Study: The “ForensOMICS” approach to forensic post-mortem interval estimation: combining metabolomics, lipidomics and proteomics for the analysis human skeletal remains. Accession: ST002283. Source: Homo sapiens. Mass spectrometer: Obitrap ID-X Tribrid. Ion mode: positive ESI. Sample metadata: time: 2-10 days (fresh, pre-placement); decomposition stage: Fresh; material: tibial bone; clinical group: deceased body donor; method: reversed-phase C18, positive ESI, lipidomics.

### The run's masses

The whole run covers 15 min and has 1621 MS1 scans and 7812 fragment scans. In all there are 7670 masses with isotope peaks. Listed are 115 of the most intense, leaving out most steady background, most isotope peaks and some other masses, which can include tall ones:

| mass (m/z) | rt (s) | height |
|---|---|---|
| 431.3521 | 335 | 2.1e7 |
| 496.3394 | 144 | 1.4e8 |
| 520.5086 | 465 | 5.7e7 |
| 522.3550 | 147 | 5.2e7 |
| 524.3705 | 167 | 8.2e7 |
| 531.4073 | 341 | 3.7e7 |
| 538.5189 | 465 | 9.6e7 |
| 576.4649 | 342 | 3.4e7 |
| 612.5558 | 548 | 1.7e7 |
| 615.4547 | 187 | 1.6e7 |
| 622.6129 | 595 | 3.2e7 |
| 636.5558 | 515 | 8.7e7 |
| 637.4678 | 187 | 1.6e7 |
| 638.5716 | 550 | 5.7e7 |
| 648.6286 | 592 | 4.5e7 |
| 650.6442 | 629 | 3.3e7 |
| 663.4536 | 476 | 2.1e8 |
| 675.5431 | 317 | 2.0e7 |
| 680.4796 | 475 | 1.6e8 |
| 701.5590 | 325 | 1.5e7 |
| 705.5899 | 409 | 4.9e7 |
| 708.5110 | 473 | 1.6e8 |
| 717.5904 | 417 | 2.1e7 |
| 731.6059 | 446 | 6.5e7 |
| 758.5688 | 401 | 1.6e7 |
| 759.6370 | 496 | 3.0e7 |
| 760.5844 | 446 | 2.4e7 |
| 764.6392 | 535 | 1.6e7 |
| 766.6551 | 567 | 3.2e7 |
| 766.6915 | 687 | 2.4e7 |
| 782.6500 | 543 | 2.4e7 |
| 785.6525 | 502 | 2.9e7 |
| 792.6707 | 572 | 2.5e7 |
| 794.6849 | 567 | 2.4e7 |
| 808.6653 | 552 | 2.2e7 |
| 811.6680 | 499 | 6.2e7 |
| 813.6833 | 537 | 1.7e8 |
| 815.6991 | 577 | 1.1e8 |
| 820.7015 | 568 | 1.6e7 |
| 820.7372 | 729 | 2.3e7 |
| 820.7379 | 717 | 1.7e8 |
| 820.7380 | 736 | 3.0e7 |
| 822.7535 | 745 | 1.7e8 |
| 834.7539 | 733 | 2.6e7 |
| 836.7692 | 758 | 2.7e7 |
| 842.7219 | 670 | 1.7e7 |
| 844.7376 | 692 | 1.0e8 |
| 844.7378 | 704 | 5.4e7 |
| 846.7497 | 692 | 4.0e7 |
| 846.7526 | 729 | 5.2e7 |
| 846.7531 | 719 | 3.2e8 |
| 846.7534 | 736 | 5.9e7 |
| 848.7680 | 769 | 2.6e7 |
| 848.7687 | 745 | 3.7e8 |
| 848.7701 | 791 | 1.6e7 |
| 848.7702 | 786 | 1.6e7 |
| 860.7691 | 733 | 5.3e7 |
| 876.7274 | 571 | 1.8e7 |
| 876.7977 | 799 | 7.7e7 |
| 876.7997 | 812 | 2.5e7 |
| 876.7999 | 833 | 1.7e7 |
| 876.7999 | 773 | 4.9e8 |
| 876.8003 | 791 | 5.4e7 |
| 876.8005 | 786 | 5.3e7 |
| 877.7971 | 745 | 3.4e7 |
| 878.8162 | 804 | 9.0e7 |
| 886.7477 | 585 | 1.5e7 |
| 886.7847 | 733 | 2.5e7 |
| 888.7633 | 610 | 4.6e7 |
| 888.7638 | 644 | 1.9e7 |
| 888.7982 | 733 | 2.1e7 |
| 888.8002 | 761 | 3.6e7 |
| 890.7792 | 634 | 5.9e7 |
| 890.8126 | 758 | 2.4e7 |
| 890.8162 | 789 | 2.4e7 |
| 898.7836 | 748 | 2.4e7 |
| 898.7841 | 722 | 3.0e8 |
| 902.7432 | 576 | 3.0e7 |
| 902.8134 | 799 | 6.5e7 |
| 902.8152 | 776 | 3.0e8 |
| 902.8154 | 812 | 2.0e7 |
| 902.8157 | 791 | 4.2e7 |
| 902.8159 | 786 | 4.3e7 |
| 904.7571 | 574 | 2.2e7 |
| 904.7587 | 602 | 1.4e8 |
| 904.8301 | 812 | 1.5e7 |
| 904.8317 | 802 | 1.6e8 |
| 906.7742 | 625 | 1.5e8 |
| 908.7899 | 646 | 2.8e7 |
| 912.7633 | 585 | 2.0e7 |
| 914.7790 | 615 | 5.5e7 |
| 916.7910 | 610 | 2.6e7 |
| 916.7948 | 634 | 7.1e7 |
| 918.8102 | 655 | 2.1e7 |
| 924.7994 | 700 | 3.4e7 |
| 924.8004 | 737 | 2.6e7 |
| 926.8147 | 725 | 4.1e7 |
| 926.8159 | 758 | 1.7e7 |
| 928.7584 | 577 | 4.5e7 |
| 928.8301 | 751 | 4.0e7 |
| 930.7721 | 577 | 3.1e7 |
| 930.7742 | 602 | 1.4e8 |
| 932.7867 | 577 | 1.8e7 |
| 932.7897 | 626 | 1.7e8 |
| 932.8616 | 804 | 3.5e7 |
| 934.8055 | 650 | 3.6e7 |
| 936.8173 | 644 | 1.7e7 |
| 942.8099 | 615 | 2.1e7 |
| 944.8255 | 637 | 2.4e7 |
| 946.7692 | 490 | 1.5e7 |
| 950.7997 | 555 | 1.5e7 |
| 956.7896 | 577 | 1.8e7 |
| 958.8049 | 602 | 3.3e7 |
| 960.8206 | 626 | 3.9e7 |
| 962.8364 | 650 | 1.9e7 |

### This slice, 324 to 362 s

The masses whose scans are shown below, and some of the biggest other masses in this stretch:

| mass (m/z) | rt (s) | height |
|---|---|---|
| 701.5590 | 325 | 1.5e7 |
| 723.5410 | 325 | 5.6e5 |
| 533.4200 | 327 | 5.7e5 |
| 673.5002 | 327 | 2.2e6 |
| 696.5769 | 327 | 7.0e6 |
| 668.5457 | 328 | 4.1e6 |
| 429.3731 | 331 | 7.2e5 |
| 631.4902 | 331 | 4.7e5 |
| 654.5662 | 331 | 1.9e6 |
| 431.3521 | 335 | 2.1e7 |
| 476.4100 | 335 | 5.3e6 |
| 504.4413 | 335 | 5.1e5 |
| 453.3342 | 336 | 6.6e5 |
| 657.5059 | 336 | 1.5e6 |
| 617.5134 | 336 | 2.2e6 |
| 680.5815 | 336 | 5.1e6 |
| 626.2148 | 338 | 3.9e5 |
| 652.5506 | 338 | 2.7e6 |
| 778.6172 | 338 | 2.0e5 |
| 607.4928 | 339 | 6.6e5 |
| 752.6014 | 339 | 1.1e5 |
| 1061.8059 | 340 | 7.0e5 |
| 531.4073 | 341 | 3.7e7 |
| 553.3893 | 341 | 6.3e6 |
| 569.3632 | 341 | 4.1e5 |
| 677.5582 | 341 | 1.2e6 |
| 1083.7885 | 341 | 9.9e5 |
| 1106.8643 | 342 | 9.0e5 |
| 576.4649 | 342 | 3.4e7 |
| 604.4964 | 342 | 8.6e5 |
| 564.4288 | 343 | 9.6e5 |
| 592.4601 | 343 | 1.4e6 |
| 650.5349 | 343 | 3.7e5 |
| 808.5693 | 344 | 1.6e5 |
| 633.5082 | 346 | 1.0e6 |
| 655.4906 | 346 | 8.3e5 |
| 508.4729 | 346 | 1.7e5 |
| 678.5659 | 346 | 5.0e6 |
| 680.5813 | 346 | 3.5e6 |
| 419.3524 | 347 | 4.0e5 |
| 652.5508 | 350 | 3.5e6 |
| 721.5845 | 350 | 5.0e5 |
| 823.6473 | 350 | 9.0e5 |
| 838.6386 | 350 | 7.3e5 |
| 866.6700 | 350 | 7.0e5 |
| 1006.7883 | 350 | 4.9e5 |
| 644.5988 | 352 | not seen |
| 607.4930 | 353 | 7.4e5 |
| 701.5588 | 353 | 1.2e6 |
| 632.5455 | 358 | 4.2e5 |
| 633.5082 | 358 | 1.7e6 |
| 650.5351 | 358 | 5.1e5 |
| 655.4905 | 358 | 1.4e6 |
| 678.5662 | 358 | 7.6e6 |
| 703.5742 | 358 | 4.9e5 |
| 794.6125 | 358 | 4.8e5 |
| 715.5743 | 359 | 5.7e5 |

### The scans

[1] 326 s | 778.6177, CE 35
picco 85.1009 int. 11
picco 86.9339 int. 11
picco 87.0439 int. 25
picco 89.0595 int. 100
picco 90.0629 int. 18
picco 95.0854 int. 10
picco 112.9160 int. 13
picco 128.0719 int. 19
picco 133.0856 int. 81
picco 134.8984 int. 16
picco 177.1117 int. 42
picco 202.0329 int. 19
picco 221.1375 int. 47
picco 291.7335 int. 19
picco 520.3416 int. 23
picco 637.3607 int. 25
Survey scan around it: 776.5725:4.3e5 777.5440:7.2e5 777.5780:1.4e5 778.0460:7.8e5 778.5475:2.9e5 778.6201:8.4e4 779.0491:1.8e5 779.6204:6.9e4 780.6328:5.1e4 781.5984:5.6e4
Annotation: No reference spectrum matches. No confident formula. Fragments with one fitting formula: 133.0856 C6H13O3+, 95.0854 C7H11+, 89.0595 C4H9O2+, 87.0439 C4H7O2+, 85.1009 C6H13+. Possible markers: 133.0856 (polyethylene glycol unit), 89.0595 (polyethylene glycol unit). The spectrum may be mixed.

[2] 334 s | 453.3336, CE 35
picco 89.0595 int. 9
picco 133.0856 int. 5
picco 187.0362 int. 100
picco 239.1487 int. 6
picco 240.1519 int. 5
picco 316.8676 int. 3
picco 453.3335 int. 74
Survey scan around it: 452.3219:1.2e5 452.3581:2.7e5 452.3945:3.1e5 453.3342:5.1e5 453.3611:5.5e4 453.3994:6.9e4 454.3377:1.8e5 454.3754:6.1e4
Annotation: Composition C28H46NaO3+; not identified further. This ion alone may not settle the call.
Annotated peaks: 187.0362: C9H8NaO3+ | 453.3335: precursor

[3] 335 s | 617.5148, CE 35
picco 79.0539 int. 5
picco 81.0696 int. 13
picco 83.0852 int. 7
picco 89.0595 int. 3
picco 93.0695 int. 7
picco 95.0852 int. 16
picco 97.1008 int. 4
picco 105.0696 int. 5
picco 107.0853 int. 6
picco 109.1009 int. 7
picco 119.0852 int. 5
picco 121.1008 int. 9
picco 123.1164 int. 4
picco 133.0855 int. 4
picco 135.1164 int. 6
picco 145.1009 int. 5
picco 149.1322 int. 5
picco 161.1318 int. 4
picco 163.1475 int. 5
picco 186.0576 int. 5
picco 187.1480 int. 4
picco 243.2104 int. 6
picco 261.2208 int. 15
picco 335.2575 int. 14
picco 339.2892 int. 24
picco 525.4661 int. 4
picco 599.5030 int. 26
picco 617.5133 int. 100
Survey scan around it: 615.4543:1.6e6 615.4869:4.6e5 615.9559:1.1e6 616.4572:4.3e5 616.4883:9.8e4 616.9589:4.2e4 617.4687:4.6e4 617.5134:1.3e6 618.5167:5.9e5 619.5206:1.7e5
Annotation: Tentative composition C39H69O5+.
Annotated peaks: 79.0539: C6H7+ | 81.0696: C6H9+ | 83.0852: C6H11+ | 93.0695: C7H9+ | 95.0852: C7H11+ | 97.1008: C7H13+ | 105.0696: C8H9+ | 107.0853: C8H11+ | 109.1009: C8H13+ | 119.0852: C9H11+ | 121.1008: C9H13+ | 123.1164: C9H15+ | 135.1164: C10H15+ | 145.1009: C11H13+ | 149.1322: C11H17+ | 161.1318: C12H17+ | 163.1475: C12H19+ | 187.1480: C14H19+ | 243.2104: C18H27+ | 261.2208: C18H29O+ | 335.2575: C21H35O3+ | 339.2892: C21H39O3+ | 525.4661: C36H61O2+ (C3H8O3 lost) | 599.5030: C39H67O4+ (H2O lost) | 617.5133: precursor

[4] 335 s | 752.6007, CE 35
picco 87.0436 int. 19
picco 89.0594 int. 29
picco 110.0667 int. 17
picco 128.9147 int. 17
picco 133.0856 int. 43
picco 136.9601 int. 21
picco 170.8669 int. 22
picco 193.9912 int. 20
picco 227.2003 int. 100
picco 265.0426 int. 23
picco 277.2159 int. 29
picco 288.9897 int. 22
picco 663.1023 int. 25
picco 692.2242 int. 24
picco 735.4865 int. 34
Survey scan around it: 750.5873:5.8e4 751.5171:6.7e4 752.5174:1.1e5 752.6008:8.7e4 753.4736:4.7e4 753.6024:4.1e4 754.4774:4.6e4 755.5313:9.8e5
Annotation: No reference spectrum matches. No confident formula. Fragments with one fitting formula: 133.0856 C6H13O3+, 89.0594 C4H9O2+, 87.0436 C4H7O2+. Possible markers: 133.0856 (polyethylene glycol unit), 89.0594 (polyethylene glycol unit). The spectrum may be mixed.

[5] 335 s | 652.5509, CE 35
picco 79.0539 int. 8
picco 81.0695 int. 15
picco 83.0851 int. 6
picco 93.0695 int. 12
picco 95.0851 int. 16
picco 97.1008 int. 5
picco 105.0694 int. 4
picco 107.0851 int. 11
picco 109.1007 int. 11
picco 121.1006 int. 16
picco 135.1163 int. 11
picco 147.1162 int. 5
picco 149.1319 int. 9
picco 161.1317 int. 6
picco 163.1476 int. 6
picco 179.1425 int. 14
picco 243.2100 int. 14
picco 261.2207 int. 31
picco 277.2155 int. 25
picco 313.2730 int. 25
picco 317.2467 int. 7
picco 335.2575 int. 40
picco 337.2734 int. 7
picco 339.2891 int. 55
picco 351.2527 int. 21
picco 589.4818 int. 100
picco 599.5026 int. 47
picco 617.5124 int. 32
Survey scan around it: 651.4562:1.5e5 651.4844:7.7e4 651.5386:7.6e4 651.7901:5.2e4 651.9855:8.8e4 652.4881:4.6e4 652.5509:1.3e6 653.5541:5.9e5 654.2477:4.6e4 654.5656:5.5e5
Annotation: Tentative composition C39H74NO6+.
Annotated peaks: 79.0539: C6H7+ | 81.0695: C6H9+ | 83.0851: C6H11+ | 93.0695: C7H9+ | 95.0851: C7H11+ | 97.1008: C7H13+ | 105.0694: C8H9+ | 107.0851: C8H11+ | 109.1007: C8H13+ | 121.1006: C9H13+ | 135.1163: C10H15+ | 147.1162: C11H15+ | 149.1319: C11H17+ | 161.1317: C12H17+ | 163.1476: C12H19+ | 179.1425: C12H19O+ | 243.2100: C18H27+ | 261.2207: C18H29O+ | 277.2155: C18H29O2+ | 313.2730: C19H37O3+ | 317.2467: C21H33O2+ | 335.2575: C21H35O3+ | 337.2734: C21H37O3+ | 339.2891: C21H39O3+ | 351.2527: C21H35O4+ | 589.4818: C37H65O5+ | 599.5026: C39H67O4+ (2 H2O + NH3 lost) | 617.5124: C39H69O5+ (H2O + NH3 lost)

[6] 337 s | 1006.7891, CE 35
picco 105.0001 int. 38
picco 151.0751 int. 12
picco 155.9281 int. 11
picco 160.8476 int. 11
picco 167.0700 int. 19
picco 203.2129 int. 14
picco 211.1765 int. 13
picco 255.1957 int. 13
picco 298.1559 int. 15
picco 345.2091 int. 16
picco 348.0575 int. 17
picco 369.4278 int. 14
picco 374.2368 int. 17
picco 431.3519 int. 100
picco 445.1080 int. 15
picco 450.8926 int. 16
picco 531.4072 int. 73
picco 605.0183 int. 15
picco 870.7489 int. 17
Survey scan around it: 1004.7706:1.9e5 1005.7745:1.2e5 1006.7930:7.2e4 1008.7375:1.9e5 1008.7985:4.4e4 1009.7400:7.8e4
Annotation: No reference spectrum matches. No confident formula. Fragments with one fitting formula: 167.0700 C9H11O3+, 151.0751 C9H11O2+.

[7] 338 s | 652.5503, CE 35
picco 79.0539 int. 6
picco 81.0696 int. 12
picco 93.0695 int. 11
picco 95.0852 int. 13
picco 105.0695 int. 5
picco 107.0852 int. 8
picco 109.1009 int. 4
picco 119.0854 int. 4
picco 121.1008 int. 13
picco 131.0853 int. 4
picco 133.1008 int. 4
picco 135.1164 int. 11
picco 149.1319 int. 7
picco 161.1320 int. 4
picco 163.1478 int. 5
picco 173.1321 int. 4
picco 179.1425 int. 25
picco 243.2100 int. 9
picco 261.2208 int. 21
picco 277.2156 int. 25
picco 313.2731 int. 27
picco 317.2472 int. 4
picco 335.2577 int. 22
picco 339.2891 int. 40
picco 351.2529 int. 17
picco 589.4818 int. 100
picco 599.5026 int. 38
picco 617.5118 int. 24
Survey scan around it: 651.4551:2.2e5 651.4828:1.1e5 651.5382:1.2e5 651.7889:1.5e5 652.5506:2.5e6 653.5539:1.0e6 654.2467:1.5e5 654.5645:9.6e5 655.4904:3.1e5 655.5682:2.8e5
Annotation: Likely formula C39H70O6 ([M+NH4]+, ion C39H74NO6+).
Annotated peaks: 79.0539: C6H7+ | 81.0696: C6H9+ | 93.0695: C7H9+ | 95.0852: C7H11+ | 105.0695: C8H9+ | 107.0852: C8H11+ | 119.0854: C9H11+ | 121.1008: C9H13+ | 131.0853: C10H11+ | 135.1164: C10H15+ | 149.1319: C11H17+ | 163.1478: C12H19+ | 173.1321: C13H17+ | 179.1425: C12H19O+ | 243.2100: C18H27+ | 261.2208: C18H29O+ | 277.2156: C18H29O2+ | 313.2731: C19H37O3+ | 317.2472: C21H33O2+ | 335.2577: C21H35O3+ | 339.2891: C21H39O3+ | 351.2529: C21H35O4+ | 589.4818: C37H65O5+ | 599.5026: C39H67O4+ (2 H2O + NH3 lost) | 617.5118: C39H69O5+ (H2O + NH3 lost)

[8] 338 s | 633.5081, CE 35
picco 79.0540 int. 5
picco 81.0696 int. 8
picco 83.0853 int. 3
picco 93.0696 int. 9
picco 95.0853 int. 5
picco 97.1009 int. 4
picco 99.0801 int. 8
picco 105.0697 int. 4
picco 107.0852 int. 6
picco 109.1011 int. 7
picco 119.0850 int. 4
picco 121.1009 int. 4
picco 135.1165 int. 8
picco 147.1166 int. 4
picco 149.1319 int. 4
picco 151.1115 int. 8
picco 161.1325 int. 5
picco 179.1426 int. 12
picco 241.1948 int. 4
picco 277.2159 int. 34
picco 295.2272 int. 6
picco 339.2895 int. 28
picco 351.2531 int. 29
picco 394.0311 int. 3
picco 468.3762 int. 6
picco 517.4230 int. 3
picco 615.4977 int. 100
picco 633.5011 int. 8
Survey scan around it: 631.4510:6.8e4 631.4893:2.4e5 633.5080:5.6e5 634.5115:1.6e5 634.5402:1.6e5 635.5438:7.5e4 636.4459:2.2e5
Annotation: Tentative composition C39H69O6+.
Annotated peaks: 79.0540: C6H7+ | 81.0696: C6H9+ | 93.0696: C7H9+ | 95.0853: C7H11+ | 99.0801: C6H11O+ | 107.0852: C8H11+ | 109.1011: C8H13+ | 119.0850: C9H11+ | 121.1009: C9H13+ | 135.1165: C10H15+ | 147.1166: C11H15+ | 149.1319: C11H17+ | 151.1115: C10H15O+ | 161.1325: C12H17+ | 179.1426: C12H19O+ | 241.1948: C18H25+ | 277.2159: C18H29O2+ | 339.2895: C21H39O3+ | 351.2531: C21H35O4+ | 615.4977: C39H67O5+ (H2O lost) | 633.5011: precursor

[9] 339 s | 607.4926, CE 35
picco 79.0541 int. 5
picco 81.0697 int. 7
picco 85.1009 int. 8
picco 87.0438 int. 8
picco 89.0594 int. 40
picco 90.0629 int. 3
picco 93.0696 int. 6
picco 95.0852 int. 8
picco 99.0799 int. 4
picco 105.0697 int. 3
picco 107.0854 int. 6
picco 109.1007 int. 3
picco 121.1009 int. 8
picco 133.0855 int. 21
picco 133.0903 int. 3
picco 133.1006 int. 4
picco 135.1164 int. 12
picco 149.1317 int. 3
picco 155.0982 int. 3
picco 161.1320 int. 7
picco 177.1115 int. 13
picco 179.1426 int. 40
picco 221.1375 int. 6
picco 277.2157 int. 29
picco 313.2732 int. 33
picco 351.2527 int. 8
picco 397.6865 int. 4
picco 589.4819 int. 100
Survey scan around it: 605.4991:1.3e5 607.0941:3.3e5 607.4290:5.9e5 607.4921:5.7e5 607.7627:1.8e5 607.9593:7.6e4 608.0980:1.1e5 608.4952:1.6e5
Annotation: Tentative composition C37H67O6+. The spectrum may be mixed.
Annotated peaks: 79.0541: C6H7+ | 81.0697: C6H9+ | 85.1009: C6H13+ | 87.0438: C4H7O2+ | 93.0696: C7H9+ | 95.0852: C7H11+ | 99.0799: C6H11O+ | 107.0854: C8H11+ | 121.1009: C9H13+ | 133.1006: C10H13+ | 135.1164: C10H15+ | 161.1320: C12H17+ | 179.1426: C12H19O+ | 277.2157: C18H29O2+ | 313.2732: C19H37O3+ | 351.2527: C21H35O4+ | 589.4819: C37H65O5+ (H2O lost)

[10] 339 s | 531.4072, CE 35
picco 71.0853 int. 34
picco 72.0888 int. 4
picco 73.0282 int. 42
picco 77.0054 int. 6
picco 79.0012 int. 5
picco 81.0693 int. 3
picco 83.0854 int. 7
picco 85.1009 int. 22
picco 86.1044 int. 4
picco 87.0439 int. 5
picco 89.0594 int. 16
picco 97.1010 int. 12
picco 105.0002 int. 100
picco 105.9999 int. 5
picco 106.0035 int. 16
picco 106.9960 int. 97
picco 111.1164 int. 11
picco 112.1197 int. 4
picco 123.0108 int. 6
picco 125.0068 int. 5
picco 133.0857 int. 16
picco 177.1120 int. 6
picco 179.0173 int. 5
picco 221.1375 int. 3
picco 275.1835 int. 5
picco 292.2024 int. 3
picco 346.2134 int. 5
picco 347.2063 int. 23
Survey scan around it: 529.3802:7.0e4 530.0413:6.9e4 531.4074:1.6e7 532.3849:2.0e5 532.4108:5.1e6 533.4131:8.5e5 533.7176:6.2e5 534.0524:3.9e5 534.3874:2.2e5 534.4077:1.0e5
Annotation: Likely formula C30H58O5S ([M+H]+, ion C30H59O5S+). Likely class: Carboxylic acids and derivatives.
Annotated peaks: 71.0853: C5H11+ | 73.0282: C3H5O2+ | 77.0054: C2H5OS+ | 83.0854: C6H11+ | 85.1009: C6H13+ | 87.0439: C4H7O2+ | 97.1010: C7H13+ | 105.0002: C3H5O2S+ | 111.1164: C8H15+ | 123.0108: C3H7O3S+ | 275.1835: C14H27O5+
Structure candidates for C30H58O5S [M+H]+, most likely first: Didodecyl 3,3'-sulphinylbispropionate, CCCCCCCCCCCCOC(=O)CC[S+]([O-])CCC(=O)OCCCCCCCCCCCC (0.27) | CCCCCCCCCCCCOC(=O)CCSCCC(=O)OCCCCCCCCCCCCO (in silico) (0.06) | none of these (0.67)

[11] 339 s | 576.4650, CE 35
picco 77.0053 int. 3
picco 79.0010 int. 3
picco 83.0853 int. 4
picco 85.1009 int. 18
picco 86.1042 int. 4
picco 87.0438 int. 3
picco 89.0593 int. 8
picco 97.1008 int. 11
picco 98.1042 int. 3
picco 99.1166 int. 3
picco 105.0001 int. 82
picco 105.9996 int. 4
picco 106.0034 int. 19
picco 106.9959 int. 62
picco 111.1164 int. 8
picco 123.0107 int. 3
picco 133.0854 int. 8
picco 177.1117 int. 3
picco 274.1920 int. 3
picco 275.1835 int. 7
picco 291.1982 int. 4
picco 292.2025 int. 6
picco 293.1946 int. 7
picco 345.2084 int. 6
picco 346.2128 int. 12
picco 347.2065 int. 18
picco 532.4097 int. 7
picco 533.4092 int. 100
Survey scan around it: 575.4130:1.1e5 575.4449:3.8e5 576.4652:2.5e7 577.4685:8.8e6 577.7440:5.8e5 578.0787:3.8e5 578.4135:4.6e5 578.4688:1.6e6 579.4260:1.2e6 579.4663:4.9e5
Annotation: Tentative composition C32H66NO5S+.
Annotated peaks: 85.1009: C6H13+ | 97.1008: C7H13+ | 105.0001: C3H5O2S+ | 111.1164: C8H15+ | 291.1982: C15H31O3S+

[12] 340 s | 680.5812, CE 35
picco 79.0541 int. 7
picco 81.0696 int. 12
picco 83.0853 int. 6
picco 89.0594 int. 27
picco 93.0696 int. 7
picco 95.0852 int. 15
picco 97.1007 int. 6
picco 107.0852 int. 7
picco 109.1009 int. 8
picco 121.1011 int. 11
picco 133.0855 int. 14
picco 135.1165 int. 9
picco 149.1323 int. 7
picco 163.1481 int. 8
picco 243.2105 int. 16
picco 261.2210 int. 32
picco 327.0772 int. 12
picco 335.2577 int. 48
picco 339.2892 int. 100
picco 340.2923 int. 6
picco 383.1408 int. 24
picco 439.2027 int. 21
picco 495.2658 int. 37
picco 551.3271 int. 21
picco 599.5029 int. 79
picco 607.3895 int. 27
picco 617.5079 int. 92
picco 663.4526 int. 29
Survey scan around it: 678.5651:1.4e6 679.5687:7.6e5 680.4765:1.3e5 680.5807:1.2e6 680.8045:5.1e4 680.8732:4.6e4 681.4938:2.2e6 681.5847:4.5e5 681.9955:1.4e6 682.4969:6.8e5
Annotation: Likely formula C41H74O6 ([M+NH4]+, ion C41H78NO6+).
Annotated peaks: 79.0541: C6H7+ | 81.0696: C6H9+ | 83.0853: C6H11+ | 93.0696: C7H9+ | 95.0852: C7H11+ | 97.1007: C7H13+ | 107.0852: C8H11+ | 109.1009: C8H13+ | 121.1011: C9H13+ | 135.1165: C10H15+ | 149.1323: C11H17+ | 163.1481: C12H19+ | 243.2105: C18H27+ | 261.2210: C18H29O+ | 335.2577: C21H35O3+ | 339.2892: C21H39O3+ | 599.5029: C39H67O4+

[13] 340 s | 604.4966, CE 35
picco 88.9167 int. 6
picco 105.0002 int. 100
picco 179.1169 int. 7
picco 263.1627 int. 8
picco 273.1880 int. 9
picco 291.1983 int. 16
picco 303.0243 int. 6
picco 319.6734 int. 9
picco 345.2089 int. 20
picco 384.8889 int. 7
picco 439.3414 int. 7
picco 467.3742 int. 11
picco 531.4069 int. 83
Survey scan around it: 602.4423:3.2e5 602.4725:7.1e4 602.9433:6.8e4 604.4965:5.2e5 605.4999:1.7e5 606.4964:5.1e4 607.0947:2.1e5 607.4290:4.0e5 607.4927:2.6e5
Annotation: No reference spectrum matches. Formula candidates: C34H70NO5S+, score 0.35.

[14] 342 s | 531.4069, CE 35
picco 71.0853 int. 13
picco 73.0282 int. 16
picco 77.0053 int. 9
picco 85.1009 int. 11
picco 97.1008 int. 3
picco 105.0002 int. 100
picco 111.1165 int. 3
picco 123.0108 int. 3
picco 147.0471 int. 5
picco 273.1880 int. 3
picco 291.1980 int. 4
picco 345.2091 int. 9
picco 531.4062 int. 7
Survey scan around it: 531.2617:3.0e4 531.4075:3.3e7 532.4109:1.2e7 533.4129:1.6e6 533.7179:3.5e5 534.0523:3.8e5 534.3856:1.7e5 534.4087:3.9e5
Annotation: C30H58O5S, [M+H]+: CCCCCCCCCCCCOC(=O)CCSCCC(=O)OCCCCCCC(O)CCCCC or an isomer (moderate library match). The spectrum does not place double bonds or branches.
Annotated peaks: 71.0853: C5H11+ | 73.0282: C3H5O2+ | 77.0053: C2H5OS+ | 85.1009: C6H13+ | 97.1008: C7H13+ | 105.0002: C3H5O2S+ | 111.1165: C8H15+ | 123.0108: C3H7O3S+ | 273.1880: C15H29O2S+ | 291.1980: C15H31O3S+ | 345.2091: C18H33O4S+ | 531.4062: precursor

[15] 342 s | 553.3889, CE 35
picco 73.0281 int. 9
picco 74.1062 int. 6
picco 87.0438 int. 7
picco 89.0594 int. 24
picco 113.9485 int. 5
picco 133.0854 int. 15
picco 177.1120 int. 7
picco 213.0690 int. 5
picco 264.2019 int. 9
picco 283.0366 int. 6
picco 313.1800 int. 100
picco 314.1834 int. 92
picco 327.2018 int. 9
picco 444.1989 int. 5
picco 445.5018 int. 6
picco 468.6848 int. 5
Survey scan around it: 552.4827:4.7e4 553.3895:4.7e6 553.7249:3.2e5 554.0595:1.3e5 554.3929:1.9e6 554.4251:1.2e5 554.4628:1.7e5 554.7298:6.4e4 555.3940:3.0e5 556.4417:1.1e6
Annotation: Appears at about the same time as scan 14, and the two masses fit one molecule, C30H58O5S, as [M+H]+ there and [M+Na]+ here. [M+Na]+ of C30H58O5S; a weak lead is CCCCCCCCCCCCOC(=O)CCSCCC(=O)OCCCCCCC(O)CCCCC or something close to it. This ion alone may not settle the call.
Annotated peaks: 73.0281: C3H5O2+ | 87.0438: C4H7O2+ | 313.1800: C15H30NaO3S+

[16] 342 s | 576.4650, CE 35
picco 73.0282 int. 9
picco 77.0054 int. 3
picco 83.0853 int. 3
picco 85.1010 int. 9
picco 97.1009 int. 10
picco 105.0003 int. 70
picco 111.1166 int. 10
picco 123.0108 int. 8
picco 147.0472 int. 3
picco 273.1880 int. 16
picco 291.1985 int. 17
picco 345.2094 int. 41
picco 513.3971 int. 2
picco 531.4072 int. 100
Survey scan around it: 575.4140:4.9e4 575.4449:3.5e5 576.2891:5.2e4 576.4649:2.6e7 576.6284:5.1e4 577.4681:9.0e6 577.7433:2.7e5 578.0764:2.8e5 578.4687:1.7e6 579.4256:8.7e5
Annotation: Likely formula C32H62O5S ([M+NH4]+, ion C32H66NO5S+). Likely class: Carboxylic acids and derivatives.
Annotated peaks: 73.0282: C3H5O2+ | 85.1010: C6H13+ | 97.1009: C7H13+ | 105.0003: C3H5O2S+ | 111.1166: C8H15+ | 123.0108: C3H7O3S+ | 273.1880: C15H29O2S+ | 291.1985: C15H31O3S+ | 531.4072: C30H59O5S+ (C2H7N lost)

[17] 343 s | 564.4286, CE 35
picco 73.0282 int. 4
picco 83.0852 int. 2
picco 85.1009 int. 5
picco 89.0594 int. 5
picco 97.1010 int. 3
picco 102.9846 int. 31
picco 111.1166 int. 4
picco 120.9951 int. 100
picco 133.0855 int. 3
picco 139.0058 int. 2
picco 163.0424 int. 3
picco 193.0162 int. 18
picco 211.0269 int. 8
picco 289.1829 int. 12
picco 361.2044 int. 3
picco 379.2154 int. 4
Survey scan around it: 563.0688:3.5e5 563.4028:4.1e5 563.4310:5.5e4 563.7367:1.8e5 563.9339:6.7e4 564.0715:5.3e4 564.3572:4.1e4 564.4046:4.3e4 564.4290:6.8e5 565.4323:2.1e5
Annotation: Composition C30H62NO6S+; not identified further.
Annotated peaks: 85.1009: C6H13+ | 102.9846: C3H3O2S+ | 111.1166: C8H15+ | 120.9951: C3H5O3S+ | 193.0162: C6H9O5S+ | 211.0269: C6H11O6S+ | 289.1829: C15H29O3S+ | 379.2154: C18H35O6S+

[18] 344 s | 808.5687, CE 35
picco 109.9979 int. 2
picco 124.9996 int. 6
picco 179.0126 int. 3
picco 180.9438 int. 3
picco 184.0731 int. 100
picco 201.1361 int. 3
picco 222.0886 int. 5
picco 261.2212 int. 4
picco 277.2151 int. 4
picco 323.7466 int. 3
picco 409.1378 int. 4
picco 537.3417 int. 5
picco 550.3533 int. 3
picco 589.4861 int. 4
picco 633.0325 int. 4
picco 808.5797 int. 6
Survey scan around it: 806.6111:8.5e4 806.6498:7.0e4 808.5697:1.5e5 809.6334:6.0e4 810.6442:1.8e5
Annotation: Likely formula C42H82NO11P ([M+H]+, ion C42H83NO11P+). Likely class: Glycerophospholipids.
Annotated peaks: 124.9996: C2H6O4P+ | 184.0731: C5H15NO4P+ | 222.0886: C8H17NO4P+ | 261.2212: C18H29O+

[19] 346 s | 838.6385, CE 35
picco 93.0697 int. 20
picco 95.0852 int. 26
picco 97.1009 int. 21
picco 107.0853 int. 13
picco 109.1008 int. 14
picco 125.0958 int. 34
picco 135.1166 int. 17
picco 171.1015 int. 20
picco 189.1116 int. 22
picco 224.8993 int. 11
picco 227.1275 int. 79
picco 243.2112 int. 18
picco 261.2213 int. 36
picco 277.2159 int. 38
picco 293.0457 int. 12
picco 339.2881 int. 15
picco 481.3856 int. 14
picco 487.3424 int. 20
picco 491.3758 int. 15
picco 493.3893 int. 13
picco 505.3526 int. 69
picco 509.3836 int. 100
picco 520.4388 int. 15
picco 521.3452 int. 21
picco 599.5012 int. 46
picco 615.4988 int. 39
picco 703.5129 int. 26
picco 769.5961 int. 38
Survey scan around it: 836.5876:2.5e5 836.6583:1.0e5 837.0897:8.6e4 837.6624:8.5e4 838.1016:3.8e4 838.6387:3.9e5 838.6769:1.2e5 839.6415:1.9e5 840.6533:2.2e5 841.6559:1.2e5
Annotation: Tentative composition C48H88NO10+.
Annotated peaks: 93.0697: C7H9+ | 95.0852: C7H11+ | 97.1009: C7H13+ | 107.0853: C8H11+ | 109.1008: C8H13+ | 125.0958: C8H13O+ | 135.1166: C10H15+ | 171.1015: C9H15O3+ | 189.1116: C9H17O4+ | 227.1275: C12H19O4+ | 261.2213: C18H29O+ | 277.2159: C18H29O2+ | 339.2881: C21H39O3+ | 493.3893: C30H53O5+ | 505.3526: C30H49O6+ | 509.3836: C30H53O6+ | 521.3452: C30H49O7+ | 599.5012: C39H67O4+ | 615.4988: C39H67O5+

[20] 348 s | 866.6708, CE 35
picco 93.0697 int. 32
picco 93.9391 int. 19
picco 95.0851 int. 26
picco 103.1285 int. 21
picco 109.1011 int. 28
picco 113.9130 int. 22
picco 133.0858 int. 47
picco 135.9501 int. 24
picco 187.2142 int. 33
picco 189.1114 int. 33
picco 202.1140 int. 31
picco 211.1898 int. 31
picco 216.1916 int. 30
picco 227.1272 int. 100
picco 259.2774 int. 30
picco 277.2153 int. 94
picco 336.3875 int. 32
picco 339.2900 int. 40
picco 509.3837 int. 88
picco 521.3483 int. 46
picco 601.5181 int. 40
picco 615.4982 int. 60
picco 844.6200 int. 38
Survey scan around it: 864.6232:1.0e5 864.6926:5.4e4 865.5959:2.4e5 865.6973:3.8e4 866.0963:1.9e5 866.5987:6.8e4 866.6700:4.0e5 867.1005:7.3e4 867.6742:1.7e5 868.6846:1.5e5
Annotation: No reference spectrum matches. No confident formula. Fragments with one fitting formula: 133.0858 C6H13O3+, 109.1011 C8H13+, 95.0851 C7H11+, 93.0697 C7H9+. Possible markers: 133.0858 (polyethylene glycol unit).

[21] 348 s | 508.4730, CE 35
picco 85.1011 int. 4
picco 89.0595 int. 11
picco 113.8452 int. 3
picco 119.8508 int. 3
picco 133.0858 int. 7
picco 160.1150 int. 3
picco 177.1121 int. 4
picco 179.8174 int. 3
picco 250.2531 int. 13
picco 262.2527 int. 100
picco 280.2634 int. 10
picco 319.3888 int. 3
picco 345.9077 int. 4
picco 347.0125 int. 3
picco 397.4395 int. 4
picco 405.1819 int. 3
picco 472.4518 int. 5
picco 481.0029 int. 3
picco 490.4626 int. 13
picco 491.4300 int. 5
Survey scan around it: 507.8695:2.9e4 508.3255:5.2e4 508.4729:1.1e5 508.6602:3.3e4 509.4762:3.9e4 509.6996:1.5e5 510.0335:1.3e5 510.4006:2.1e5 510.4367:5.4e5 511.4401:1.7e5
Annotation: Likely the lipid Cer 32:2;O2 (C32H61NO3, [M+H]+). The spectrum may be mixed.
Annotated peaks: 250.2531: C17H32N+ | 262.2527: C18H32N+ | 280.2634: C18H34NO+ | 472.4518: C32H58NO+ (2 H2O lost)

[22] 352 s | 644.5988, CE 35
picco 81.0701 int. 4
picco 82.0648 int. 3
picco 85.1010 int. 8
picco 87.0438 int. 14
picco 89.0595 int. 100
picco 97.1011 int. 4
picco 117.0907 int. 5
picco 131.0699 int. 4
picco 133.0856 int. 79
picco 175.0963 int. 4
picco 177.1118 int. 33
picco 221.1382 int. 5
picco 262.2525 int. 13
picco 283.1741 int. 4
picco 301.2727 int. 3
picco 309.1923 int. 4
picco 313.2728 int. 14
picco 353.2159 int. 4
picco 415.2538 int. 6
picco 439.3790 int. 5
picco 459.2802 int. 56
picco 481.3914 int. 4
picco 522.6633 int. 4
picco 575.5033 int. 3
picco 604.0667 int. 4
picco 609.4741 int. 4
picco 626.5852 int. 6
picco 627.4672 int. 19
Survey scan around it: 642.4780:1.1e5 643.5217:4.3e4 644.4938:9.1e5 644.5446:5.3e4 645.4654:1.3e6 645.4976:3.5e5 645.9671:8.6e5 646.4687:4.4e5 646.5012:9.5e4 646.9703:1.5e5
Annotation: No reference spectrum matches. No confident formula. Fragments with one fitting formula: 133.0856 C6H13O3+, 89.0595 C4H9O2+, 87.0438 C4H7O2+, 85.1010 C6H13+. Possible markers: 133.0856 (polyethylene glycol unit), 89.0595 (polyethylene glycol unit).

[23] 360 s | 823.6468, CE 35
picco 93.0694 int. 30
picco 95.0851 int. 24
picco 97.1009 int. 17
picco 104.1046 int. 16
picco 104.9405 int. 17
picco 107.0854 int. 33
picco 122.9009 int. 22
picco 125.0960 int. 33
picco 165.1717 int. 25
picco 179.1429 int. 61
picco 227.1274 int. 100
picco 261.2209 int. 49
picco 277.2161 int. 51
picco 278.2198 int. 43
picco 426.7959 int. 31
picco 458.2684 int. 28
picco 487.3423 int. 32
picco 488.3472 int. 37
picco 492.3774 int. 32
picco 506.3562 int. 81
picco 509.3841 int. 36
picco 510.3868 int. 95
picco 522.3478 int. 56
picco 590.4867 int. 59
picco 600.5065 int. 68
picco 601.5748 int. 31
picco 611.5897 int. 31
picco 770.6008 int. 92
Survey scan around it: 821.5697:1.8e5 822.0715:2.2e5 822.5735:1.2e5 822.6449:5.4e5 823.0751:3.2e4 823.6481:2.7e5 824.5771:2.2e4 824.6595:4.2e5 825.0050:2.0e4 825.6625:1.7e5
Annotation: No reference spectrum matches. No confident formula. Fragments with one fitting formula: 125.0960 C8H13O+, 107.0854 C8H11+, 97.1009 C7H13+, 95.0851 C7H11+, 93.0694 C7H9+.

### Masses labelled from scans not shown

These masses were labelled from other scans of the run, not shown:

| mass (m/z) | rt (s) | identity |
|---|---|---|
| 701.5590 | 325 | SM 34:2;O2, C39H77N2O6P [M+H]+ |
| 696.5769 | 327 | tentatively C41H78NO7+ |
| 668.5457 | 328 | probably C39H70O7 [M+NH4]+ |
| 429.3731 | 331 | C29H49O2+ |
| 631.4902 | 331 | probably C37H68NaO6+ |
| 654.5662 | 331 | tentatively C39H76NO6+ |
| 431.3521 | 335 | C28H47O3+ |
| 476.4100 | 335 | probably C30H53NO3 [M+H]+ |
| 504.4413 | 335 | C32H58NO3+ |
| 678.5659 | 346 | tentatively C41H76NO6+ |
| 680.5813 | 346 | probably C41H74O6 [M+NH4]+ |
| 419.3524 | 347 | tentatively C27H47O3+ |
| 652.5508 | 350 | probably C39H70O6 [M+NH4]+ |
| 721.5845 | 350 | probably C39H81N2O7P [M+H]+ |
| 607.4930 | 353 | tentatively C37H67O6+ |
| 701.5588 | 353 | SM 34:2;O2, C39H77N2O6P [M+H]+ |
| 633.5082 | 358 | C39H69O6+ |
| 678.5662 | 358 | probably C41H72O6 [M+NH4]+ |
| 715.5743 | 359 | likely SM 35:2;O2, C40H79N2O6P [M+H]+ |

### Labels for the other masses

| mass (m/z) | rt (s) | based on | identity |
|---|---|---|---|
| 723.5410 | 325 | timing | probably [M+Na]+ of the molecule that gives 701.5590 (SM 34:2;O2) |
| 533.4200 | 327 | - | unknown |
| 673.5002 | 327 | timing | probably [M+Na]+ of the molecule that gives 668.5457 (C39H70O7) |
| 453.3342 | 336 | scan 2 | probably C28H46NaO3+ |
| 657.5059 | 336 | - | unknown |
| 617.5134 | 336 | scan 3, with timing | probably [M+H-H2O]+ of the molecule that gives 652.5506 (C39H70O6) |
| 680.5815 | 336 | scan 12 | probably C41H74O6 [M+NH4]+ |
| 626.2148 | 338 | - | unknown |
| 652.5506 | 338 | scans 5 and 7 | probably C39H70O6 [M+NH4]+ |
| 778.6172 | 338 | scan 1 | unknown |
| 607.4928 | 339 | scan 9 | tentatively C37H67O6+ (the spectrum may be mixed) |
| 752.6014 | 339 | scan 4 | unknown |
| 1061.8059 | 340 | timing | probably [2M+H]+ of the molecule that gives 531.4073 (tentatively CCCCCCCCCCCCOC(=O)CCSCCC(=O)OCCCCCCC(O)CCCCC or an isomer), usually a lab contaminant |
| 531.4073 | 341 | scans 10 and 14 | tentatively CCCCCCCCCCCCOC(=O)CCSCCC(=O)OCCCCCCC(O)CCCCC or an isomer, C30H58O5S [M+H]+, usually a lab contaminant |
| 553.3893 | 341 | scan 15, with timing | probably [M+Na]+ of the molecule that gives 531.4073 (tentatively CCCCCCCCCCCCOC(=O)CCSCCC(=O)OCCCCCCC(O)CCCCC or an isomer), usually a lab contaminant |
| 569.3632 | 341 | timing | probably [M+K]+ of the molecule that gives 531.4073 (tentatively CCCCCCCCCCCCOC(=O)CCSCCC(=O)OCCCCCCC(O)CCCCC or an isomer), usually a lab contaminant |
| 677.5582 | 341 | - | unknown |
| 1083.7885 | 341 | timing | probably [2M+Na]+ of the molecule that gives 531.4073 (tentatively CCCCCCCCCCCCOC(=O)CCSCCC(=O)OCCCCCCC(O)CCCCC or an isomer), usually a lab contaminant |
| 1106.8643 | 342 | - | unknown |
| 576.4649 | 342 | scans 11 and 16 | probably C32H62O5S [M+NH4]+ |
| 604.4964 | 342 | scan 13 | unknown |
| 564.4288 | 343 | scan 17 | C30H62NO6S+ |
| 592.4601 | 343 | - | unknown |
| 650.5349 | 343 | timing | probably [M+NH4]+ of the molecule that gives 633.5082 (tentatively C39H68O6) |
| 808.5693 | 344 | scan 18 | probably C42H82NO11P [M+H]+ |
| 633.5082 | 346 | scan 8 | tentatively C39H69O6+, which with 655.4906 and 650.5349 fits [M+H]+ of C39H68O6 |
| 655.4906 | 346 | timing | probably [M+Na]+ of the molecule that gives 633.5082 (tentatively C39H68O6) |
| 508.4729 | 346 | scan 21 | likely Cer 32:2;O2, C32H61NO3 [M+H]+ (the spectrum may be mixed) |
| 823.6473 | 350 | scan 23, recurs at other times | unknown (perhaps background, or a peak's tail) |
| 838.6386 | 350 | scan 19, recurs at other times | tentatively C48H88NO10+ (perhaps background, or a peak's tail) |
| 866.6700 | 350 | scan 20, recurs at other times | unknown (perhaps background, or a peak's tail) |
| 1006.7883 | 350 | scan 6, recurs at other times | unknown (perhaps background, or a peak's tail) |
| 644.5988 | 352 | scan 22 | unknown |
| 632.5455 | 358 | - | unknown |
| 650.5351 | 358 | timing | probably [M+NH4]+ of the molecule that gives 633.5082 (C39H68O6) |
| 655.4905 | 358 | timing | probably [M+Na]+ of the molecule that gives 633.5082 (C39H68O6) |
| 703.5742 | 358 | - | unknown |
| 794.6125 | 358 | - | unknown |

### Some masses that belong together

- At 325 s, 2 masses probably come from one molecule, SM 34:2;O2 (C39H77N2O6P): 701.5590 [M+H]+ and 723.5410 [M+Na]+.
- At 328 s, 2 masses probably come from one molecule, C39H70O7: 668.5457 [M+NH4]+ and 673.5002 [M+Na]+.
- At 338 s, 2 masses probably come from one molecule, C39H70O6: 652.5506 [M+NH4]+ and 617.5134 [M+H-H2O]+.
- At 341 s, 5 masses probably come from one molecule, tentatively CCCCCCCCCCCCOC(=O)CCSCCC(=O)OCCCCCCC(O)CCCCC or an isomer (C30H58O5S), usually a lab contaminant: 531.4073 [M+H]+, 553.3893 [M+Na]+, 569.3632 [M+K]+, 1061.8059 [2M+H]+ and 1083.7885 [2M+Na]+.
- At 346 s, 3 masses probably come from one molecule, C39H68O6: 633.5082 [M+H]+, 655.4906 [M+Na]+ and 650.5349 [M+NH4]+.
- At 358 s, 3 masses probably come from one molecule, C39H68O6: 633.5082 [M+H]+, 655.4905 [M+Na]+ and 650.5351 [M+NH4]+.